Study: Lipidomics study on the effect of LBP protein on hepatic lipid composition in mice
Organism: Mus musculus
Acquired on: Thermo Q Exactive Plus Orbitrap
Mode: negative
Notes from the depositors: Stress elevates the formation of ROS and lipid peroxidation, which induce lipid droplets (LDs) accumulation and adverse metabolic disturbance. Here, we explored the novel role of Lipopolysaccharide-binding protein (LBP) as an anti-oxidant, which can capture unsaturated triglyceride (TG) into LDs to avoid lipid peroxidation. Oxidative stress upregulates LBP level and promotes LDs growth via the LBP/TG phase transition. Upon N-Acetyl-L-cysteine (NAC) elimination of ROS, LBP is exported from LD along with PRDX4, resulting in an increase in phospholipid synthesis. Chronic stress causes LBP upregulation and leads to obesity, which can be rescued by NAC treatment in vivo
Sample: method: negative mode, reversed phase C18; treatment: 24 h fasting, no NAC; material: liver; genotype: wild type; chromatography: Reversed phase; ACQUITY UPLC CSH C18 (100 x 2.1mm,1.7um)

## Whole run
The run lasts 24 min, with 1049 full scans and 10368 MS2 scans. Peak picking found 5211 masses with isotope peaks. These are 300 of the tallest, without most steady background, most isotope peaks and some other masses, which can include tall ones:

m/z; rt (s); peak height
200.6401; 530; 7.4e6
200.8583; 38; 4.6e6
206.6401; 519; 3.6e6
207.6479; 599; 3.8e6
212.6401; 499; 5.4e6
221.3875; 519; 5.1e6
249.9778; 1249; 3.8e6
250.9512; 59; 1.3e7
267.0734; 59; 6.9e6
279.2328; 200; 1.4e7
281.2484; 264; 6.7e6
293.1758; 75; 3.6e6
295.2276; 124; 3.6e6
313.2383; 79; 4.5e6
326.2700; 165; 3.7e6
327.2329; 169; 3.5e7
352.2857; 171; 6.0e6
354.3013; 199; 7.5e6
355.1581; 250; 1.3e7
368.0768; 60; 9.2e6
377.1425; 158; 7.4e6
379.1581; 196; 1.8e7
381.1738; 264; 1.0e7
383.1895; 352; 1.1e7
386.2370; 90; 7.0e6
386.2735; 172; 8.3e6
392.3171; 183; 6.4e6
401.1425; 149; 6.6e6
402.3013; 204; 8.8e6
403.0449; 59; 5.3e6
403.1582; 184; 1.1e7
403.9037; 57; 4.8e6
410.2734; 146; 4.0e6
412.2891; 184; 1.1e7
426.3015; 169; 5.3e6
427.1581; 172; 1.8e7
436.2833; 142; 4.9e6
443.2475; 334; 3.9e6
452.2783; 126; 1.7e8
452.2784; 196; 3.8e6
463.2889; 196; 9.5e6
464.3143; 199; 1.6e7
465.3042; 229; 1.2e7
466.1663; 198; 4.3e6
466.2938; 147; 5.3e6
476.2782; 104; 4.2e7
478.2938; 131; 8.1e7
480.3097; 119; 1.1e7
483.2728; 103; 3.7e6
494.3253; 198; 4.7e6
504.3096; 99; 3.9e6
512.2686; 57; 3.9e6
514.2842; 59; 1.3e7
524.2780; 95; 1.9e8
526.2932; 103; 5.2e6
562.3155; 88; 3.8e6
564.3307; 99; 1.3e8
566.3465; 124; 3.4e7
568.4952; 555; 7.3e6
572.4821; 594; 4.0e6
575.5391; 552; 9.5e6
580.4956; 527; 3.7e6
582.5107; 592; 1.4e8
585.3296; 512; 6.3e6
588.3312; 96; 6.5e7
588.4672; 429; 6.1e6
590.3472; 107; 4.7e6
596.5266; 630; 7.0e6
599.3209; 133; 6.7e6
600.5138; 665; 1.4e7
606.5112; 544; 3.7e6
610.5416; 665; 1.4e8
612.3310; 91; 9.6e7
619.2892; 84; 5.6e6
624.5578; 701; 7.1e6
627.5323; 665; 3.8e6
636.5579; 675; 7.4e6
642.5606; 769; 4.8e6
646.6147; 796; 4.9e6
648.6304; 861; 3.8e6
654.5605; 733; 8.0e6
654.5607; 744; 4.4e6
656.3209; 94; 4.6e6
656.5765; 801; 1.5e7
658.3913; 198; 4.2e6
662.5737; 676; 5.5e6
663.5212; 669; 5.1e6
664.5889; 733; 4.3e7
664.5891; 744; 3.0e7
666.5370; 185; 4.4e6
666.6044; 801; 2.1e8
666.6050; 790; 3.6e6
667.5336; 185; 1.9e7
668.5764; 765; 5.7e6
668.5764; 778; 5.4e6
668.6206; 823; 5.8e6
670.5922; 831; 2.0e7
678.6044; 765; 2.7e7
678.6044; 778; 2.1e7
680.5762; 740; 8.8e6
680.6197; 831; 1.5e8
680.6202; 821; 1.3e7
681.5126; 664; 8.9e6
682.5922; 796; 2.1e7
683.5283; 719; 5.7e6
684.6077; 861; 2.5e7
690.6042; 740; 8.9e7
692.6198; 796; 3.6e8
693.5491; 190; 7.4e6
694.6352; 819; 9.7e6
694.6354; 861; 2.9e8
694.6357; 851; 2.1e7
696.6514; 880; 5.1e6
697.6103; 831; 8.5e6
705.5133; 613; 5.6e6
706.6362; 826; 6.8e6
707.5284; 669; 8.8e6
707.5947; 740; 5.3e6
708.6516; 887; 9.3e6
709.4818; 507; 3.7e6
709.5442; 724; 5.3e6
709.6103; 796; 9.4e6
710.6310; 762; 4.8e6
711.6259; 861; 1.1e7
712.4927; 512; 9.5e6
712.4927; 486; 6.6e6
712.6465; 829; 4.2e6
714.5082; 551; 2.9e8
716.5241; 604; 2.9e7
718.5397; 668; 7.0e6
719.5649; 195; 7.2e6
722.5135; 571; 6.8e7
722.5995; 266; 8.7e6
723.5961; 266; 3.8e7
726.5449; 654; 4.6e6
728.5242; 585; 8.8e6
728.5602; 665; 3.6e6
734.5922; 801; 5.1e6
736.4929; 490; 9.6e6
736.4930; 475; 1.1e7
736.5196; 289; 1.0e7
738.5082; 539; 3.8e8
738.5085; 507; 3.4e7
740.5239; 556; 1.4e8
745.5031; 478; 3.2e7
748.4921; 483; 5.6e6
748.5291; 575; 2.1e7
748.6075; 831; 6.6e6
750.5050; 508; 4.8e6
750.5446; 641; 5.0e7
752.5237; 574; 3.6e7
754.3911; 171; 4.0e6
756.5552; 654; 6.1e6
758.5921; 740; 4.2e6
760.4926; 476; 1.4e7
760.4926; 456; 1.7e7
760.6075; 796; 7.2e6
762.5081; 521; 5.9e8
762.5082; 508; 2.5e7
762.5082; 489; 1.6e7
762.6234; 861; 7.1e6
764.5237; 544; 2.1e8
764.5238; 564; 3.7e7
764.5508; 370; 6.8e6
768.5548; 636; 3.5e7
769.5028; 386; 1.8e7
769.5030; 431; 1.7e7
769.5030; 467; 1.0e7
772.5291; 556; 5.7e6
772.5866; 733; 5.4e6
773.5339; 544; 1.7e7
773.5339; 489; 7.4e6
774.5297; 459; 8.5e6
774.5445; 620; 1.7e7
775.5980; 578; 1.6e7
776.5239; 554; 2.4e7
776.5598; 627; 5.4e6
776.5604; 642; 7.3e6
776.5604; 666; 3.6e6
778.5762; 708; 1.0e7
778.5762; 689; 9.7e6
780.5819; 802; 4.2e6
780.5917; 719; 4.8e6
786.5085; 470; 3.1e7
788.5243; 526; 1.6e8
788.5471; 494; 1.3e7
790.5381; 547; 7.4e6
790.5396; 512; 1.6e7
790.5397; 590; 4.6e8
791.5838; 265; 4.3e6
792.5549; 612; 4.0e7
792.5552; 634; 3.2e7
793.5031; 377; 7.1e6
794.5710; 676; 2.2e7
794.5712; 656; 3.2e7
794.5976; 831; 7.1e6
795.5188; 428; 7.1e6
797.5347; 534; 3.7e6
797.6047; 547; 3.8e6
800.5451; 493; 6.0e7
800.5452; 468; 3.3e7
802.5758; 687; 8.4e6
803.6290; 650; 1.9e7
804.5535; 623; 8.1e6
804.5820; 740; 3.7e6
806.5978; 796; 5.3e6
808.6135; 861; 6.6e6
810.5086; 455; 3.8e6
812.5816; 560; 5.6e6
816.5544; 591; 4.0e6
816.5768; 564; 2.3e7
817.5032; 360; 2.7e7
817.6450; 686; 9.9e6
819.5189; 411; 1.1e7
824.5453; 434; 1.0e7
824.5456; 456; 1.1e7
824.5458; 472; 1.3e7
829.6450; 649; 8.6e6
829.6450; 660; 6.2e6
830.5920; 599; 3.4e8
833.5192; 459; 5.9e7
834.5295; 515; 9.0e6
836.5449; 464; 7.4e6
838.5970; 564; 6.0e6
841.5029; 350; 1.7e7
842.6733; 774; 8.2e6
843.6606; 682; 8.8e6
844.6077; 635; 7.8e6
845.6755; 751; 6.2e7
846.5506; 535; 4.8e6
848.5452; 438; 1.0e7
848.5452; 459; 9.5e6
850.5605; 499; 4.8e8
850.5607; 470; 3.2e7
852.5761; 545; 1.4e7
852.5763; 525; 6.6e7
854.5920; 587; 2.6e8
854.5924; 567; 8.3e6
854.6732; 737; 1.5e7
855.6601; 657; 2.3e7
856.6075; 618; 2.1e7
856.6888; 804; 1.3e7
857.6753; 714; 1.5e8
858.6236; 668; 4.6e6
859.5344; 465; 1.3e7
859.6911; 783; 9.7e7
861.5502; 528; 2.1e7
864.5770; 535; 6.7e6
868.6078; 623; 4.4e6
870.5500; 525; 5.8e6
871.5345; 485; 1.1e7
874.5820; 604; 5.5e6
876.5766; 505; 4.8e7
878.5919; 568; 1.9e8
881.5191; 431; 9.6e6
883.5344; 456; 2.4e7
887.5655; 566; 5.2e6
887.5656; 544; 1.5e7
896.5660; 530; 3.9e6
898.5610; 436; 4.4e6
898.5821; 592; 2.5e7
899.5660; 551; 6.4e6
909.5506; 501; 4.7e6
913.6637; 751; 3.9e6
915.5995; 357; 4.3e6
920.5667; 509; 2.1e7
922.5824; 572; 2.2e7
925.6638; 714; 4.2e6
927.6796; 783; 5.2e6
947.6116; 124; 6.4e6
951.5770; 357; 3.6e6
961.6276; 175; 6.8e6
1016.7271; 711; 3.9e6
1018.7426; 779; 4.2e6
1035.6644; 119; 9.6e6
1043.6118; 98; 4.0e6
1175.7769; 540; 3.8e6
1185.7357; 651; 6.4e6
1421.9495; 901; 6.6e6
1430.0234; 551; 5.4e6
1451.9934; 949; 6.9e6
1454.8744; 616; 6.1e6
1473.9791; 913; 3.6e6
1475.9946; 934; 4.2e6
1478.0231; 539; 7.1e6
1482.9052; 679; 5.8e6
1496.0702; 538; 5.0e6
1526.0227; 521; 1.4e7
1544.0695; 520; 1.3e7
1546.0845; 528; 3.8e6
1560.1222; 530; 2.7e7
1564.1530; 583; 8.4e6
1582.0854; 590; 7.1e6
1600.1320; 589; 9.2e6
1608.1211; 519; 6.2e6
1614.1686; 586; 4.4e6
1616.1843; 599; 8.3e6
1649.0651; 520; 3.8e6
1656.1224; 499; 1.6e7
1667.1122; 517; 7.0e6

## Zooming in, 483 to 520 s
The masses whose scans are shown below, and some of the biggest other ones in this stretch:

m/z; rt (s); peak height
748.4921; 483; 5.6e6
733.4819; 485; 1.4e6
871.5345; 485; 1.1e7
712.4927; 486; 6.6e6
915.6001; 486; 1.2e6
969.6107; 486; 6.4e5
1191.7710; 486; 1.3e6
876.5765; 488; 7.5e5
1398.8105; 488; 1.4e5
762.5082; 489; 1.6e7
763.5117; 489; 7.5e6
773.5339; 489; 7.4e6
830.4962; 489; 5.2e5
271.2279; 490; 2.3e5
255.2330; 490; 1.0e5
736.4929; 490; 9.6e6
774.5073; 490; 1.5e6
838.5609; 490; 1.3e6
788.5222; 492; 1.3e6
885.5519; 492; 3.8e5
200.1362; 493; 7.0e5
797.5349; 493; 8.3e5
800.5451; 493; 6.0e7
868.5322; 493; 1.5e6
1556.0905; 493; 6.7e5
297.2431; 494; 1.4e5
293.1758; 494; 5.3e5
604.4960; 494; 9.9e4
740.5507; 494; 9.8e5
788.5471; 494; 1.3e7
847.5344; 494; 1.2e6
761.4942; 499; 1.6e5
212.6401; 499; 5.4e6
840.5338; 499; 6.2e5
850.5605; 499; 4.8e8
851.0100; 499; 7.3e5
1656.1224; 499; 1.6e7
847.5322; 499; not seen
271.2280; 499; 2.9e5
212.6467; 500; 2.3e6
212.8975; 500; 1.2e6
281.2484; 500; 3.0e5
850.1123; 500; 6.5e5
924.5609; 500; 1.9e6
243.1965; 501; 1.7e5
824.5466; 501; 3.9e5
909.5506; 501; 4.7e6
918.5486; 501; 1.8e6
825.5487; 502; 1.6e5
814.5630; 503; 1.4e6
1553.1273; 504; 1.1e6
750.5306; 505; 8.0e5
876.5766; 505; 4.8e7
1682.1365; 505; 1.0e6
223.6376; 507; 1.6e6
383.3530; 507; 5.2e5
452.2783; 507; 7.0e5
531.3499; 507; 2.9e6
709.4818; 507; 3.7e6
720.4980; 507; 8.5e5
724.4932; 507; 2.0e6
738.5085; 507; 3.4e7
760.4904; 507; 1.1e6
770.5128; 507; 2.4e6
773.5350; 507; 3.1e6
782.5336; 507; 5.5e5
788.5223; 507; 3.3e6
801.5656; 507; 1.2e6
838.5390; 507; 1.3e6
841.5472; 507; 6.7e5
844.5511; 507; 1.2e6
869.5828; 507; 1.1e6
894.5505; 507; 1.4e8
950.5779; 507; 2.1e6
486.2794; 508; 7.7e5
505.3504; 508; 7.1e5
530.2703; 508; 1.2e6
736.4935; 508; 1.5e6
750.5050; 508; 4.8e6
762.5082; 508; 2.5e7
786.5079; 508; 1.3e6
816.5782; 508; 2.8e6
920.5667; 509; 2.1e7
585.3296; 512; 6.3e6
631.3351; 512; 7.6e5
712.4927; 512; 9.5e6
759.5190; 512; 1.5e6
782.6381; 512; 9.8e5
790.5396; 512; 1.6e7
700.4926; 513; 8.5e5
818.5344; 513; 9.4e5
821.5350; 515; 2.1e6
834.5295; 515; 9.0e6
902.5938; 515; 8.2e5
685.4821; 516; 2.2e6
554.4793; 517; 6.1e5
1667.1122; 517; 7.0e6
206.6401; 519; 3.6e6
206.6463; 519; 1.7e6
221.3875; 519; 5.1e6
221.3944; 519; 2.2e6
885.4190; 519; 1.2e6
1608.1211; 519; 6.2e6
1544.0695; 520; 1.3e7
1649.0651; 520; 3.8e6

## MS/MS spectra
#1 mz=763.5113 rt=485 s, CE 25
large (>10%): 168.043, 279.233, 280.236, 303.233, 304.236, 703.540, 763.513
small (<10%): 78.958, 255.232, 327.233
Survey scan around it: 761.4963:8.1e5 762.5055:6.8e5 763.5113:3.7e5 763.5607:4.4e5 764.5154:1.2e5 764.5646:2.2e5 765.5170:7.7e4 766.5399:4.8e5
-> The ion is C43H73NO8P-. What was isolated is the M+1 isotope of that ion. The spectrum may be mixed.

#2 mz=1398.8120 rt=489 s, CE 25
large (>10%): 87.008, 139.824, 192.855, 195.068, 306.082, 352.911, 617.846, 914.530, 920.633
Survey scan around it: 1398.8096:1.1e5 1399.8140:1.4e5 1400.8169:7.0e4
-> Ion C67H120N3O27-, likely [M-H]- of C67H121N3O27; structure open. A better scan would help confirm this. Estimated probability 0.89.
Peaks: m/z 87.008 C3H3O3-; m/z 195.068 C13H9NO-•; m/z 306.082 C11H16NO9-; m/z 920.633 C48H90NO15-
Possible structures for C67H121N3O27 [M-H]- (probability): CCCCCCCCCCCCCC=CC(O)C(COC1OC(CO)C(OC2OC(CO)C(OC3OC(CO)C(O)C(O)C3NC(C)=O)C(OC3(C(=O)O)CC(O)C(NC(=O)CO)C(C(O)C(O)CO)O3)C2O)C(O)C1O)NC(=O)CCCCCCCCCCCCCCCCC (40%); GM2 t18:0/18:1, CCCCCCCCC=CCCCCCCCC(=O)NC(COC1OC(CO)C(OC2OC(CO)C(OC3OC(CO)C(O)C(O)C3NC(C)=O)C(OC3(C(=O)O)CC(O)C(NC(C)=O)C(C(O)C(O)CO)O3)C2O)C(O)C1O)C(O)C(O)CCCCCCCCCCCCCC (3%); none of these (57%)

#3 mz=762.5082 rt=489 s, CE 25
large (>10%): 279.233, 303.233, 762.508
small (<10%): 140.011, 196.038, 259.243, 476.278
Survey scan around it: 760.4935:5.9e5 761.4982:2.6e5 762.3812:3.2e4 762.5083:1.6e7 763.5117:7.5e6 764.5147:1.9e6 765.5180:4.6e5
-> Lipid: PE 18:2_20:4 (C43H74NO8P, [M-H]-). Double-bond positions are not determined.
Peaks: m/z 259.243 C19H31-; m/z 279.233 C18H31O2-; m/z 303.233 C20H31O2-; m/z 476.278 C23H43NO7P-; m/z 762.508 precursor

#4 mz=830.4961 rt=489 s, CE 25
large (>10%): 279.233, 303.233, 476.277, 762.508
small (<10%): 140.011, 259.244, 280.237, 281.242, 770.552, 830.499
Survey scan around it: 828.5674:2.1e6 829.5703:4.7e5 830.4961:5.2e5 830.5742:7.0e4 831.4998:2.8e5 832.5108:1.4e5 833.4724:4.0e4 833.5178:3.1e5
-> Elutes with scan 3, and the two masses fit one molecule, C43H74NO8P, as [M-H]- there and [M-H+HCOONa]- here. Going by this scan only: Probably PS 38:5, C44H76NO10P, as [M+Na-2H]-. This ion alone may not settle the call. Estimated probability 0.90.
Peaks: m/z 259.244 C19H31-; m/z 279.233 C18H31O2-; m/z 303.233 C20H31O2-; m/z 762.508 C43H73NO8P- (loss of CHNaO2); m/z 830.499 precursor

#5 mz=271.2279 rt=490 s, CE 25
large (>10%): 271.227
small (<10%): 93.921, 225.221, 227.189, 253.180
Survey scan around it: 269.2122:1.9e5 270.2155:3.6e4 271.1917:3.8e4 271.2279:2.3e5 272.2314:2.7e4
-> Best ion formula, uncertain: C16H31O3-.

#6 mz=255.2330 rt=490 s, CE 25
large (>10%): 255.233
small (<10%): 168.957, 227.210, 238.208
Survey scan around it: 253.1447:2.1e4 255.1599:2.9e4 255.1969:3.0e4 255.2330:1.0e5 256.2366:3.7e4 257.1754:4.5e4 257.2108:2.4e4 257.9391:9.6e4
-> Best ion formula, uncertain: C16H31O2-. May be an in-source fragment.

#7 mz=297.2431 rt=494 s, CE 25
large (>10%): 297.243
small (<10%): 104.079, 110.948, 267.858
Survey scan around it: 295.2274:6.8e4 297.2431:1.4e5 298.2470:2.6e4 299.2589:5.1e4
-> Best ion formula, uncertain: C18H33O3-. A better scan would help confirm this.

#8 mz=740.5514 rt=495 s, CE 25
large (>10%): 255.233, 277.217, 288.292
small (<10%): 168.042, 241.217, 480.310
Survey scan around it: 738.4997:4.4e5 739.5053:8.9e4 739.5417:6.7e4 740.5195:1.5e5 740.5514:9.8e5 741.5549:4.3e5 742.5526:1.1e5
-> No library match. Ranked ion formulas (unconfirmed): C42H78NO7S-, score 0.13.

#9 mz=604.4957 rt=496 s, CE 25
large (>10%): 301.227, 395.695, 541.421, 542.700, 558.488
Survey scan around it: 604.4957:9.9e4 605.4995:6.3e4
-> Best ion formula, uncertain: C37H66NO5-.

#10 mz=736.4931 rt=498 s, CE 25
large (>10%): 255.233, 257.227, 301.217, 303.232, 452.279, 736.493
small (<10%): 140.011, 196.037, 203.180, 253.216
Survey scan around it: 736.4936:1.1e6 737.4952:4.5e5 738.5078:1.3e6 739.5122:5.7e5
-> The fragments point to phosphatidylethanolamine: PE 16:0_20:5, C41H72NO8P, [M-H]-.
Peaks: m/z 140.011 C2H7NO4P-; m/z 255.233 C16H31O2-; m/z 257.227 C19H29-; m/z 301.217 C20H29O2-; m/z 303.232 C20H31O2-; m/z 452.279 C21H43NO7P-; m/z 736.493 precursor

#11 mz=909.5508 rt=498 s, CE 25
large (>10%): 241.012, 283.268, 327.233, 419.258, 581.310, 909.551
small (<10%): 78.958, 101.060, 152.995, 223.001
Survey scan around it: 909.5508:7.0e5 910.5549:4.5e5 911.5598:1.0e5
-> C49H83O13P, seen as [M-H]-: PI 40:6. Compound class: phosphatidylinositol.
Peaks: m/z 152.995 C3H6O5P-; m/z 223.001 C6H8O7P-; m/z 241.012 C6H10O8P-; m/z 327.233 C22H31O2-; m/z 581.310 C27H50O11P-; m/z 909.551 precursor

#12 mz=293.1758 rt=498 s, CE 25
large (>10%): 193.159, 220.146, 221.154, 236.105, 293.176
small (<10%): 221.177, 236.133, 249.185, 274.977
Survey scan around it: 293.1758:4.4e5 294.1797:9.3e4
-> Ion C17H25O4-, likely [M-H]- of C17H26O4; structure open. Estimated probability 0.97.
Peaks: m/z 193.159 C13H21O-; m/z 220.146 C14H20O2-•; m/z 221.154 C14H21O2- (loss of C3H4O2); m/z 236.105 C13H16O4-•; m/z 249.185 C16H25O2- (loss of CO2); m/z 293.176 precursor
Possible structures for C17H26O4 [M-H]- (probability): CC(C)(C)C1=CC(O)(CCC(=O)O)C=C(C(C)(C)C)C1=O (36%); CCOC(=O)C1=CC(O)(C(C)(C)C)C(=O)C(C(C)(C)C)=C1 (4%); (3,5-ditert-butyl-4-hydroxyphenyl) 3-hydroxypropanoate, CC(C)(C)c1cc(OC(=O)CCO)cc(C(C)(C)C)c1O (4%); none of these (56%)

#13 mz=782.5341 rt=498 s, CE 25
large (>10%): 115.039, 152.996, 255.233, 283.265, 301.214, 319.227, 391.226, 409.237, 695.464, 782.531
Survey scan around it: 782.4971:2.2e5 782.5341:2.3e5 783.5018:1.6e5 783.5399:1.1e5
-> Ion C43H77NO9P-, likely [M-H]- of C43H78NO9P; structure open. Estimated probability 0.98. Class: Glycerophospholipids.
Peaks: m/z 115.039 C5H7O3-; m/z 152.996 C3H6O5P-; m/z 255.233 C16H31O2-; m/z 283.265 C18H35O2-; m/z 319.227 C20H31O3-; m/z 391.226 C19H36O6P-; m/z 409.237 C19H38O7P-; m/z 695.464 C39H68O8P- (loss of C4H9NO); m/z 782.531 precursor

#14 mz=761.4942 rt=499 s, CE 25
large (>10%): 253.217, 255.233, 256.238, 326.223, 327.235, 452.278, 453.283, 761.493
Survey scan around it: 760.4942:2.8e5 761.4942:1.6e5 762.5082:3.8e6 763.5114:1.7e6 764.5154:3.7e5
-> Probably PE 38:7, C43H72NO8P, as [M-H]-. What was isolated is the M+1 isotope of that ion. Estimated probability 0.82.

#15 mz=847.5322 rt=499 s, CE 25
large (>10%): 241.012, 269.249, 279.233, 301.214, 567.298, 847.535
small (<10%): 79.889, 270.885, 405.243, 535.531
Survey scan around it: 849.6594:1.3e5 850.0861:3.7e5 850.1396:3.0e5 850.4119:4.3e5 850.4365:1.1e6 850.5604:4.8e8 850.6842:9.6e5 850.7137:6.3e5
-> PI 17:0_18:2, C44H81O13P, [M-H]-; phosphatidylinositol by its class-specific fragments.
Peaks: m/z 241.012 C6H10O8P-; m/z 269.249 C17H33O2-; m/z 279.233 C18H31O2-; m/z 405.243 C27H33O3-; m/z 847.535 precursor

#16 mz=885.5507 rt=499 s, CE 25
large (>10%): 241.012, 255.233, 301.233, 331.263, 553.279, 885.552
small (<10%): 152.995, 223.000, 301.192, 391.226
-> The fragments point to phosphatidylinositol: PI 16:0_22:4, C47H83O13P, [M-H]-. Double-bond positions are not determined.
Peaks: m/z 152.995 C3H6O5P-; m/z 223.000 C6H8O7P-; m/z 241.012 C6H10O8P-; m/z 255.233 C16H31O2-; m/z 391.226 C19H36O6P-; m/z 553.279 C25H46O11P-; m/z 885.552 precursor

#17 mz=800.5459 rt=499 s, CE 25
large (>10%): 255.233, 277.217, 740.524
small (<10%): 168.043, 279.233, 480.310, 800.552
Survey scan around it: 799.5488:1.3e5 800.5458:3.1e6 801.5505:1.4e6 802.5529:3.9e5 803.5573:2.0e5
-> [M+HCOO]- of PC 16:0_18:3, C42H78NO8P (rule-based lipid annotation).
Peaks: m/z 255.233 C16H31O2-; m/z 277.217 C18H29O2-; m/z 279.233 C18H31O2-; m/z 480.310 C23H47NO7P-; m/z 740.524 C41H75NO8P- (loss of C2H4O2); m/z 800.552 precursor

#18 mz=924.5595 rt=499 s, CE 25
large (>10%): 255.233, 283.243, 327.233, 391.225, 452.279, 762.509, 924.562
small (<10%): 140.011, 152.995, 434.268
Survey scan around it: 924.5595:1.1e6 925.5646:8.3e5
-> Best ion formula, uncertain: C49H83NO13P-. Estimated probability 0.88.
Peaks: m/z 140.011 C2H7NO4P-; m/z 152.995 C3H6O5P-; m/z 255.233 C16H31O2-; m/z 283.243 C21H31-; m/z 327.233 C22H31O2-; m/z 391.225 C19H36O6P-; m/z 434.268 C21H41NO6P-; m/z 452.279 C28H38NO4-; m/z 762.509 C43H73NO8P-; m/z 924.562 precursor

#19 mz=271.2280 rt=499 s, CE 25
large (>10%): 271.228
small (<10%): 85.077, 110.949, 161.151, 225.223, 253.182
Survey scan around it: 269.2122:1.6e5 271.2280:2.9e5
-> The ion is C16H31O3-.

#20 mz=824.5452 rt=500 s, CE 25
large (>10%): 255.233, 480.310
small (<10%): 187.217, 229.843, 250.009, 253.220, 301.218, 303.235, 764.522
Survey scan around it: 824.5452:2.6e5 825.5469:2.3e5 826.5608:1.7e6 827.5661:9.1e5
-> Lipid: PC 16:0_20:5 (C44H78NO8P, [M+HCOO]-).
Peaks: m/z 255.233 C16H31O2-; m/z 301.218 C20H29O2-; m/z 480.310 C23H47NO7P-; m/z 764.522 C43H75NO8P- (loss of C2H4O2)

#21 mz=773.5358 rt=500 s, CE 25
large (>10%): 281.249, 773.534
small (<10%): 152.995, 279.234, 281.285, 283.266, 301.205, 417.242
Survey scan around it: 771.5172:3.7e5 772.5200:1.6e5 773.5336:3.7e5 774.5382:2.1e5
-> PG 18:1_18:1, C42H79O10P, [M-H]-; phosphatidylglycerol (or its isomer BMP) by its class-specific fragments.
Peaks: m/z 279.234 C18H31O2-; m/z 281.249 C18H33O2-; m/z 773.534 precursor

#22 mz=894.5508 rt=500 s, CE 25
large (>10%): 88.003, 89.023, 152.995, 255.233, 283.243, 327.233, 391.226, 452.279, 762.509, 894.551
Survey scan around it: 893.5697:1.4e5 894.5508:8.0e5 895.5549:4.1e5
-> Ion C48H81NO12P-, likely [M-H]- of C48H82NO12P; structure open. Estimated probability 0.73. Class: Glycerophospholipids.
Peaks: m/z 152.995 C3H6O5P-; m/z 255.233 C16H31O2-; m/z 283.243 C21H31-; m/z 327.233 C22H31O2-; m/z 391.226 C19H36O6P-; m/z 762.509 C43H73NO8P-; m/z 894.551 precursor

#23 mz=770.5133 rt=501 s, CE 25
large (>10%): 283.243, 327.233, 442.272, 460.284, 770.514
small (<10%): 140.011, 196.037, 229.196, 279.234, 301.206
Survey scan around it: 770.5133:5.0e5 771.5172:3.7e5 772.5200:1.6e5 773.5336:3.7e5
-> Ion C45H73NO7P-, likely [M-H]- of C45H74NO7P; structure open. Estimated probability 0.97. Class: Glycerophospholipids.
Peaks: m/z 229.196 C17H25-; m/z 283.243 C21H31-; m/z 327.233 C22H31O2-; m/z 442.272 C23H41NO5P-; m/z 460.284 C23H43NO6P-; m/z 770.514 precursor

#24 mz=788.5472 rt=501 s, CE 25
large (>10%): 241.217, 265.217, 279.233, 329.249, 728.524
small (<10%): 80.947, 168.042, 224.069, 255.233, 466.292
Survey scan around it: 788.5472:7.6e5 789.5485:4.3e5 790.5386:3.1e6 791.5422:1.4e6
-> Level 3: PC 15:0_18:2 | C41H78NO8P | [M+HCOO]-.
Peaks: m/z 241.217 C15H29O2-; m/z 255.233 C16H31O2-; m/z 265.217 C17H29O2-; m/z 279.233 C18H31O2-; m/z 329.249 C22H33O2-; m/z 728.524 C40H75NO8P- (loss of C2H4O2)

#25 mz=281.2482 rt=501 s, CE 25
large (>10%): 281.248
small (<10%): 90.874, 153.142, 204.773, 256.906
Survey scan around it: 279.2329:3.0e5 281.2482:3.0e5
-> The ion is C18H33O2-. May be an in-source fragment.

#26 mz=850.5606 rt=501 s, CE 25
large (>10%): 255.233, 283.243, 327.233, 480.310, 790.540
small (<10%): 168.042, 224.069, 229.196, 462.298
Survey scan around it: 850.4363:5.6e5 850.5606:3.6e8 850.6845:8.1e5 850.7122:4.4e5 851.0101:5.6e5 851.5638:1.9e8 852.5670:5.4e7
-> PC 16:0_22:6, C46H80NO8P, [M+HCOO]-; phosphatidylcholine by its class-specific fragments.
Peaks: m/z 229.196 C17H25-; m/z 255.233 C16H31O2-; m/z 283.243 C21H31-; m/z 327.233 C22H31O2-; m/z 480.310 C23H47NO7P-; m/z 790.540 C45H77NO8P- (loss of C2H4O2)

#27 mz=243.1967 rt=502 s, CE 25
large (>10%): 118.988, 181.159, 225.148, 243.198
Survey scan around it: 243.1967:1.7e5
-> The ion is C14H27O3-.

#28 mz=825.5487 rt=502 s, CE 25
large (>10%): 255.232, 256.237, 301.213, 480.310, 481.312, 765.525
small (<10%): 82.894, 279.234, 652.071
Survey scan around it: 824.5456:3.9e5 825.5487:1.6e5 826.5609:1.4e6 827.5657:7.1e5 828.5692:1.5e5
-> The ion is C45H79NO10P-. What was isolated is the M+1 isotope of that ion.

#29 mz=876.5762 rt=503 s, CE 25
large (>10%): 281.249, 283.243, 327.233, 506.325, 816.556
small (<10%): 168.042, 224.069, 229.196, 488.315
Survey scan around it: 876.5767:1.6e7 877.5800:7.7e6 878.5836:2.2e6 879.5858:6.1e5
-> Level 3: PC 18:1_22:6 | C48H82NO8P | [M+HCOO]-.
Peaks: m/z 168.042 C4H11NO4P-; m/z 229.196 C17H25-; m/z 281.249 C18H33O2-; m/z 283.243 C21H31-; m/z 327.233 C22H31O2-; m/z 506.325 C25H49NO7P-; m/z 816.556 C47H79NO8P- (loss of C2H4O2)

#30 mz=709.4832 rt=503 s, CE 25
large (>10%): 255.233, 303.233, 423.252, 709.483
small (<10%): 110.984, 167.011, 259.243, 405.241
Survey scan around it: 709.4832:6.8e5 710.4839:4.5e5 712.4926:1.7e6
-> Ion C40H70O8P-, likely [M-H]- of C40H71O8P; structure open. Estimated probability 1.00. Class: Glycerophospholipids.
Peaks: m/z 110.984 CH4O4P-; m/z 255.233 C16H31O2-; m/z 259.243 C19H31-; m/z 303.233 C20H31O2-; m/z 423.252 C20H40O7P-; m/z 709.483 precursor
Possible structures for C40H71O8P [M-H]- (probability): CCCCCC=CCC=CCC=CCC=CCCCC(=O)OC(COC(=O)CCCCCCCCCCCCCCC)COP(=O)(O)OC (in silico) (16%); CCC=CCC=CCC=CCCCCCCCC(=O)OC(COC(=O)CCCCCCCC=CCCCCCCCC)COP(=O)(O)OC (11%); CCCCCC=CCC=CCC=CCC=CCCCC(=O)OC(COC(=O)CCCCCCCCCCCCCCC)COP(=O)(O)CO (4%); CCCCC=CCCCCCCCC(=O)OCC(COP(=O)(O)OC)OC(=O)CCCCCCCCC=CCC=CCC=CCCCCC (4%); CCC=CCC=CCC=CCC=CCCCCCCC(=O)OC(COC(=O)CCCCCCCCCCCCCC)COP(=O)(O)OCC (4%); none of these (61%)

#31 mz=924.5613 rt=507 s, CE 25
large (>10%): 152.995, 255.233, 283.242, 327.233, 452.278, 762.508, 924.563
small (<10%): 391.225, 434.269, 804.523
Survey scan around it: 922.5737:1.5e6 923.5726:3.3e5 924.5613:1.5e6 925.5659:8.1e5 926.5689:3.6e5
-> Tentatively CCC=CCC=CCC=CCC=CCC=CCC=CCCC(=O)OC(COC(=O)CCCCCCCCCCCCCCC)COP(=O)(O)OCCNCC1(O)OCC(O)C(O)C1O or a related isomer (C49H84NO13P, [M-H]-). Estimated probability 0.64.
Peaks: m/z 152.995 C3H6O5P-; m/z 255.233 C16H31O2-; m/z 283.242 C21H31-; m/z 327.233 C22H31O2-; m/z 391.225 C19H36O6P-; m/z 434.269 C28H36NO3-; m/z 452.278 C21H43NO7P-; m/z 762.508 C43H73NO8P-; m/z 924.563 precursor

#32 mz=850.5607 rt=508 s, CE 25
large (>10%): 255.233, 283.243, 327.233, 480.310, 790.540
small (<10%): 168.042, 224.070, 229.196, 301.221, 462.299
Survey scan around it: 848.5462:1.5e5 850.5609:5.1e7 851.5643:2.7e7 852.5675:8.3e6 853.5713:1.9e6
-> phosphatidylcholine; PC 16:0_22:6; C46H80NO8P; [M+HCOO]-.
Peaks: m/z 224.070 C7H15NO5P-; m/z 229.196 C17H25-; m/z 255.233 C16H31O2-; m/z 283.243 C21H31-; m/z 327.233 C22H31O2-; m/z 480.310 C23H47NO7P-; m/z 790.540 C45H77NO8P- (loss of C2H4O2)

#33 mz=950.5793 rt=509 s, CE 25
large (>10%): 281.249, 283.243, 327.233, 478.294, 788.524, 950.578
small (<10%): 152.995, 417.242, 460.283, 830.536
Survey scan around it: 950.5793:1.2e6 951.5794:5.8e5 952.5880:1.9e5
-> Tentatively CCC=CCC=CCC=CCC=CCC=CCC=CCCC(=O)OC(COC(=O)CCCCCCCC=CCCCCCCCC)COP(=O)(O)OCCNCC1(O)OCC(O)C(O)C1O or a related isomer (C51H86NO13P, [M-H]-). Estimated probability 0.51. Class: Glycerophospholipids.
Peaks: m/z 152.995 C3H6O5P-; m/z 281.249 C18H33O2-; m/z 283.243 C21H31-; m/z 327.233 C22H31O2-; m/z 417.242 C21H38O6P-; m/z 460.283 C23H43NO6P-; m/z 478.294 C23H45NO7P-; m/z 788.524 C45H75NO8P-; m/z 830.536 C47H77NO9P-; m/z 950.578 precursor
Possible structures for C51H86NO13P [M-H]- (probability): CCC=CCC=CCC=CCC=CCC=CCC=CCCC(=O)OC(COC(=O)CCCCCCCC=CCCCCCCCC)COP(=O)(O)OCCNCC1(O)OCC(O)C(O)C1O (24%); CCC=CCC=CCC=CCC=CCC=CCC=CCCC(=O)OCC(COP(=O)(O)OCCNCC1(O)OCC(O)C(O)C1O)OC(=O)CCCCCCCC=CCCCCCCCC (18%); none of these (58%)

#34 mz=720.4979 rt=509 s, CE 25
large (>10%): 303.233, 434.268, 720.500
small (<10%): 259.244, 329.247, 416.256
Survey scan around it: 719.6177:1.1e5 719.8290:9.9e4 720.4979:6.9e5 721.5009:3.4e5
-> A weak lead: PE O-36:6, C41H72NO7P, [M-H]-. Estimated probability 0.61.
Peaks: m/z 259.244 C19H31-; m/z 303.233 C20H31O2-; m/z 434.268 C21H41NO6P-; m/z 720.500 precursor

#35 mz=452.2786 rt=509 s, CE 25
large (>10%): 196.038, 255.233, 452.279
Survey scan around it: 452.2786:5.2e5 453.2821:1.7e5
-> Elutes with scan 22, which has this ion among its fragments, so it may be a piece formed before the scan. Going by this scan only: Probably LPE 16:0, C21H44NO7P, as [M-H]-. Estimated probability 0.77.
Peaks: m/z 196.038 C5H11NO5P-; m/z 255.233 C16H31O2-; m/z 452.279 precursor

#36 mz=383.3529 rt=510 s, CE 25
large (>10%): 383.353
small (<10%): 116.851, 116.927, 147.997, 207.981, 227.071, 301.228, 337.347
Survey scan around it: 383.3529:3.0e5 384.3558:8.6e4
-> Best ion formula, uncertain: C24H47O3-.

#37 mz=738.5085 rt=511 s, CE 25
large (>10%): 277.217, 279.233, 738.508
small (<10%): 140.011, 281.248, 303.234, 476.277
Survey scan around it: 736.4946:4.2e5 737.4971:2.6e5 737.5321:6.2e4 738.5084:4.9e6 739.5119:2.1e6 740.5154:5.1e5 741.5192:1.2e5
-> Fragments are those of a phosphatidylethanolamine. Mass fits PE 18:2_18:2, C41H74NO8P, as [M-H]-.
Peaks: m/z 277.217 C18H29O2-; m/z 279.233 C18H31O2-; m/z 281.248 C18H33O2-; m/z 476.277 C23H43NO7P-; m/z 738.508 precursor

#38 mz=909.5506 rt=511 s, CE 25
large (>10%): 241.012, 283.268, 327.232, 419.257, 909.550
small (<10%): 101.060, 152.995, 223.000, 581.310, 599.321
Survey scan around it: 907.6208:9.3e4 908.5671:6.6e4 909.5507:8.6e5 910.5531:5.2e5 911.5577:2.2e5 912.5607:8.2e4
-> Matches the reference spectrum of PI 40:6: C49H83O13P, ion [M-H]-. Only the total of carbons and double bonds is known. Belongs to phosphatidylinositol.
Peaks: m/z 152.995 C3H6O5P-; m/z 223.000 C6H8O7P-; m/z 241.012 C6H10O8P-; m/z 327.232 C22H31O2-; m/z 419.257 C21H40O6P-; m/z 581.310 C27H50O11P-; m/z 909.550 precursor

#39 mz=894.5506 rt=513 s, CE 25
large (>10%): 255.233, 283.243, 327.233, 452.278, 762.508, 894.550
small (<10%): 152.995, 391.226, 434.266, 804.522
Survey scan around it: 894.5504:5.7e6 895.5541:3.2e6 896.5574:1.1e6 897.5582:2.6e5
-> Ion C48H81NO12P-, likely [M-H]- of C48H82NO12P; structure open. Estimated probability 0.73. Class: Glycerophospholipids.
Peaks: m/z 152.995 C3H6O5P-; m/z 255.233 C16H31O2-; m/z 283.243 C21H31-; m/z 327.233 C22H31O2-; m/z 391.226 C19H36O6P-; m/z 434.266 C21H41NO6P-; m/z 452.278 C21H43NO7P-; m/z 762.508 C43H73NO8P-; m/z 894.550 precursor

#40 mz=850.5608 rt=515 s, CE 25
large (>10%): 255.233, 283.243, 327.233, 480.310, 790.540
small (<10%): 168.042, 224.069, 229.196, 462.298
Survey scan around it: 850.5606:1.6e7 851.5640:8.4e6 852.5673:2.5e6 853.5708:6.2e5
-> PC 16:0_22:6, C46H80NO8P, [M+HCOO]-; phosphatidylcholine by its class-specific fragments.
Peaks: m/z 168.042 C4H11NO4P-; m/z 229.196 C17H25-; m/z 255.233 C16H31O2-; m/z 283.243 C21H31-; m/z 327.233 C22H31O2-; m/z 790.540 C45H77NO8P- (loss of C2H4O2)

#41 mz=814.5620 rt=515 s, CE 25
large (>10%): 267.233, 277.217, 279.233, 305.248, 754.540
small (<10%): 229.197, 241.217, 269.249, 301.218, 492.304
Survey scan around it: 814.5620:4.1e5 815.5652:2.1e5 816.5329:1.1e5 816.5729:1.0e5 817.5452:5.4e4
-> Level 3: PC 17:1_18:2 | C43H80NO8P | [M+HCOO]-. Double-bond positions are not determined.
Peaks: m/z 241.217 C15H29O2-; m/z 267.233 C17H31O2-; m/z 277.217 C18H29O2-; m/z 279.233 C18H31O2-; m/z 305.248 C20H33O2-; m/z 754.540 C42H77NO8P- (loss of C2H4O2)

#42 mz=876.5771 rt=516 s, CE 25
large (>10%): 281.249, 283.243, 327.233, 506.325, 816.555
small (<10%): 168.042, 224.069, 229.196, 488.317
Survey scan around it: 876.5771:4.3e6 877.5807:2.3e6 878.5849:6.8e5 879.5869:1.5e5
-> Fragments are those of a phosphatidylcholine. Mass fits PC 18:1_22:6, C48H82NO8P, as [M+HCOO]-.
Peaks: m/z 168.042 C4H11NO4P-; m/z 229.196 C17H25-; m/z 281.249 C18H33O2-; m/z 283.243 C21H31-; m/z 327.233 C22H31O2-; m/z 506.325 C25H49NO7P-; m/z 816.555 C47H79NO8P- (loss of C2H4O2)

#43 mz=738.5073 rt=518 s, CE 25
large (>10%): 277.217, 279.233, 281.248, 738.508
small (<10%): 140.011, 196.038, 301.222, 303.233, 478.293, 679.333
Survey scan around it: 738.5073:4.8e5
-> phosphatidylethanolamine; PE 36:4; C41H74NO8P; [M-H]-.
Peaks: m/z 140.011 C2H7NO4P-; m/z 277.217 C18H29O2-; m/z 279.233 C18H31O2-; m/z 281.248 C18H33O2-; m/z 303.233 C20H31O2-; m/z 478.293 C23H45NO7P-; m/z 738.508 precursor

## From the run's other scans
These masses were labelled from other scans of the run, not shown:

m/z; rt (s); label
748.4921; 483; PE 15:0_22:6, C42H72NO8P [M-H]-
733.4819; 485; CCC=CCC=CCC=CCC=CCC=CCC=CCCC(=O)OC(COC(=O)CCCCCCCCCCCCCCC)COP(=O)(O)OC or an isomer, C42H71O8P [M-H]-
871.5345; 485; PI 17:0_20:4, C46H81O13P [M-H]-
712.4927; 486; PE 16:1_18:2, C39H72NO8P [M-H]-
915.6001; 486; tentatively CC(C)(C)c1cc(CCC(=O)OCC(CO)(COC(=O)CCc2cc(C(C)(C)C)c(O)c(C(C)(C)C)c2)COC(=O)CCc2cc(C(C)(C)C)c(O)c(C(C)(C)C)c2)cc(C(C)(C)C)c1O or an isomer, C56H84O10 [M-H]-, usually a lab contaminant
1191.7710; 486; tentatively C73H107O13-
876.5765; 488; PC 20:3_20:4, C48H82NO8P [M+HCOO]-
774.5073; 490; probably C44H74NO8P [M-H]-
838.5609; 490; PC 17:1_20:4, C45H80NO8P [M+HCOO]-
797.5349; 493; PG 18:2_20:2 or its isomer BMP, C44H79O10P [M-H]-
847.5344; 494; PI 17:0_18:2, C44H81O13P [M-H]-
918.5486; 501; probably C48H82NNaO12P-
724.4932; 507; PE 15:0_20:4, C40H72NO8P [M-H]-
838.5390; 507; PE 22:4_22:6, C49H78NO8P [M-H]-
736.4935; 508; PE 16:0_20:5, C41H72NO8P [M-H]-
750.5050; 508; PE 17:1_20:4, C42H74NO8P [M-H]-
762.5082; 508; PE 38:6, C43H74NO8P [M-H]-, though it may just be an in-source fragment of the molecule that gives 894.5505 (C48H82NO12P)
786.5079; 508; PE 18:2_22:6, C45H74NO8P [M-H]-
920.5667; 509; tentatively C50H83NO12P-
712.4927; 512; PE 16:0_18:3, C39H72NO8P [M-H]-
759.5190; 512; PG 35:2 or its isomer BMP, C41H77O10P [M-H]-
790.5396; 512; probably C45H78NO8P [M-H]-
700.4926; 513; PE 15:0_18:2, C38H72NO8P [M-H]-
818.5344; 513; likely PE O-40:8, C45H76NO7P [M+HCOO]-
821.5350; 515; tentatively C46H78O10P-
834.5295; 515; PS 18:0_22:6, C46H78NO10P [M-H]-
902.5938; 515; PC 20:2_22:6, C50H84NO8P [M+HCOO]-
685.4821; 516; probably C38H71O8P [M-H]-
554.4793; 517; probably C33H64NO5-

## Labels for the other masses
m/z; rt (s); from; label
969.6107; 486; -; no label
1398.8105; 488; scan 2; probably C67H121N3O27 [M-H]-
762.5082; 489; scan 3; PE 18:2_20:4, C43H74NO8P [M-H]-
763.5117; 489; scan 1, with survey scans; probably an isotope peak of 762.5082
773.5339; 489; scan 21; PG 18:1_18:1 or its isomer BMP, C42H79O10P [M-H]-
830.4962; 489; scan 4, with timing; likely PS 38:5, C44H76NO10P [M+Na-2H]-, though it may just be [M-H+HCOONa]- of the molecule that gives 762.5082 (PE 18:2_20:4)
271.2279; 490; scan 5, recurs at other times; tentatively C16H31O3- (perhaps background, or a peak's tail)
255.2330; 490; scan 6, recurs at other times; tentatively C16H31O2- (perhaps background, or a peak's tail)
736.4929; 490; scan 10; PE 16:0_20:5, C41H72NO8P [M-H]-
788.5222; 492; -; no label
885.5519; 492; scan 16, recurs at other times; PI 16:0_22:4, C47H83O13P [M-H]- (perhaps background, or a peak's tail)
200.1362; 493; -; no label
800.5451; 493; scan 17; PC 16:0_18:3, C42H78NO8P [M+HCOO]-
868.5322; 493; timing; probably [M+HCOO+HCOONa]- of the molecule that gives 800.5451 (PC 16:0_18:3)
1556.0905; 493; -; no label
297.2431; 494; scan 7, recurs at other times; tentatively C18H33O3- (perhaps background, or a peak's tail)
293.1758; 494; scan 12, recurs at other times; probably C17H26O4 [M-H]- (perhaps background, or a peak's tail)
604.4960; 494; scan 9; tentatively C37H66NO5-
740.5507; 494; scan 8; no label
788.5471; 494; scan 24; PC 15:0_18:2, C41H78NO8P [M+HCOO]-
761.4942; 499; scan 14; perhaps an isotope peak of C43H71NO8P-
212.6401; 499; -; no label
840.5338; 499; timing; probably [M+Cl]- of the molecule that gives 850.5605 (PC 16:0_22:6)
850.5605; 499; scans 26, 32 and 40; PC 16:0_22:6, C46H80NO8P [M+HCOO]-
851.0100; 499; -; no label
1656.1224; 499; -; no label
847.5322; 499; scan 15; PI 17:0_18:2, C44H81O13P [M-H]- (not in the survey scan, so doubtful)
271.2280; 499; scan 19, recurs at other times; probably C16H31O3- (perhaps background, or a peak's tail)
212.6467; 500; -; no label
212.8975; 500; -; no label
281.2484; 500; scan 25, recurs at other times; probably C18H33O2- (perhaps background, or a peak's tail)
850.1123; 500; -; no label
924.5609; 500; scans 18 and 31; tentatively CCC=CCC=CCC=CCC=CCC=CCC=CCCC(=O)OC(COC(=O)CCCCCCCCCCCCCCC)COP(=O)(O)OCCNCC1(O)OCC(O)C(O)C1O or an isomer, C49H84NO13P [M-H]-
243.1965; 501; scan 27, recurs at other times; probably C14H27O3- (perhaps background, or a peak's tail)
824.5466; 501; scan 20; PC 16:0_20:5, C44H78NO8P [M+HCOO]-
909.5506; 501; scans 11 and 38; putatively PI 40:6, C49H83O13P [M-H]-
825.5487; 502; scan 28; perhaps an isotope peak of C45H79NO10P-
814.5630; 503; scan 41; PC 17:1_18:2, C43H80NO8P [M+HCOO]-
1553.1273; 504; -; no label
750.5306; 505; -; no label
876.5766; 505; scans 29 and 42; PC 18:1_22:6, C48H82NO8P [M+HCOO]-
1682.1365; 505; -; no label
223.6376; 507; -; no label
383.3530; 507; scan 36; tentatively C24H47O3-
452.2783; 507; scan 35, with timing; likely LPE 16:0, C21H44NO7P [M-H]-, though it may just be an in-source fragment of the molecule that gives 894.5505 (C48H82NO12P)
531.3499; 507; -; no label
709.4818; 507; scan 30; probably C40H71O8P [M-H]-
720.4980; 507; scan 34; tentatively PE O-36:6, C41H72NO7P [M-H]-
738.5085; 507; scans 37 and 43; PE 18:2_18:2, C41H74NO8P [M-H]-
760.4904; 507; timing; probably [M+Na-2H]- of the molecule that gives 738.5085 (PE 18:2_18:2)
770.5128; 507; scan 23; probably C45H74NO7P [M-H]-
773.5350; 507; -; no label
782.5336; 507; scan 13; probably C43H78NO9P [M-H]-
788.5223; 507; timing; probably an in-source fragment of the molecule that gives 950.5779 (C51H86NO13P)
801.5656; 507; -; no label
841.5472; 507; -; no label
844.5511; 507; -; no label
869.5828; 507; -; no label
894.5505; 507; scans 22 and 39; probably C48H82NO12P [M-H]-
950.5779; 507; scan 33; tentatively CCC=CCC=CCC=CCC=CCC=CCC=CCCC(=O)OC(COC(=O)CCCCCCCC=CCCCCCCCC)COP(=O)(O)OCCNCC1(O)OCC(O)C(O)C1O or an isomer, C51H86NO13P [M-H]-
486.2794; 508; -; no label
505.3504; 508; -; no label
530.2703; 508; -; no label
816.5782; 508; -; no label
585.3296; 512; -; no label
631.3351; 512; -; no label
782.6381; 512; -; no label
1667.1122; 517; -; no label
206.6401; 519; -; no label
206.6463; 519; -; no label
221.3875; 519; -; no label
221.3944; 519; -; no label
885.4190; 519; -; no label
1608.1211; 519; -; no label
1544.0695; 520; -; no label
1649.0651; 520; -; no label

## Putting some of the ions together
- At 493 s, 2 masses probably come from one molecule, PC 16:0_18:3 (C42H78NO8P): 800.5451 [M+HCOO]- and 868.5322 [M+HCOO+HCOONa]-.
- At 499 s, 2 masses probably come from one molecule, PC 16:0_22:6 (C46H80NO8P): 850.5605 [M+HCOO]- and 840.5338 [M+Cl]-.
- At 507 s, 2 masses probably come from one molecule, PE 18:2_18:2 (C41H74NO8P): 738.5085 [M-H]- and 760.4904 [M+Na-2H]-.
- At 507 s, 2 masses probably come from one molecule, tentatively CCC=CCC=CCC=CCC=CCC=CCC=CCCC(=O)OC(COC(=O)CCCCCCCC=CCCCCCCCC)COP(=O)(O)OCCNCC1(O)OCC(O)C(O)C1O or an isomer (C51H86NO13P): 950.5779 [M-H]- and 788.5223 fragment.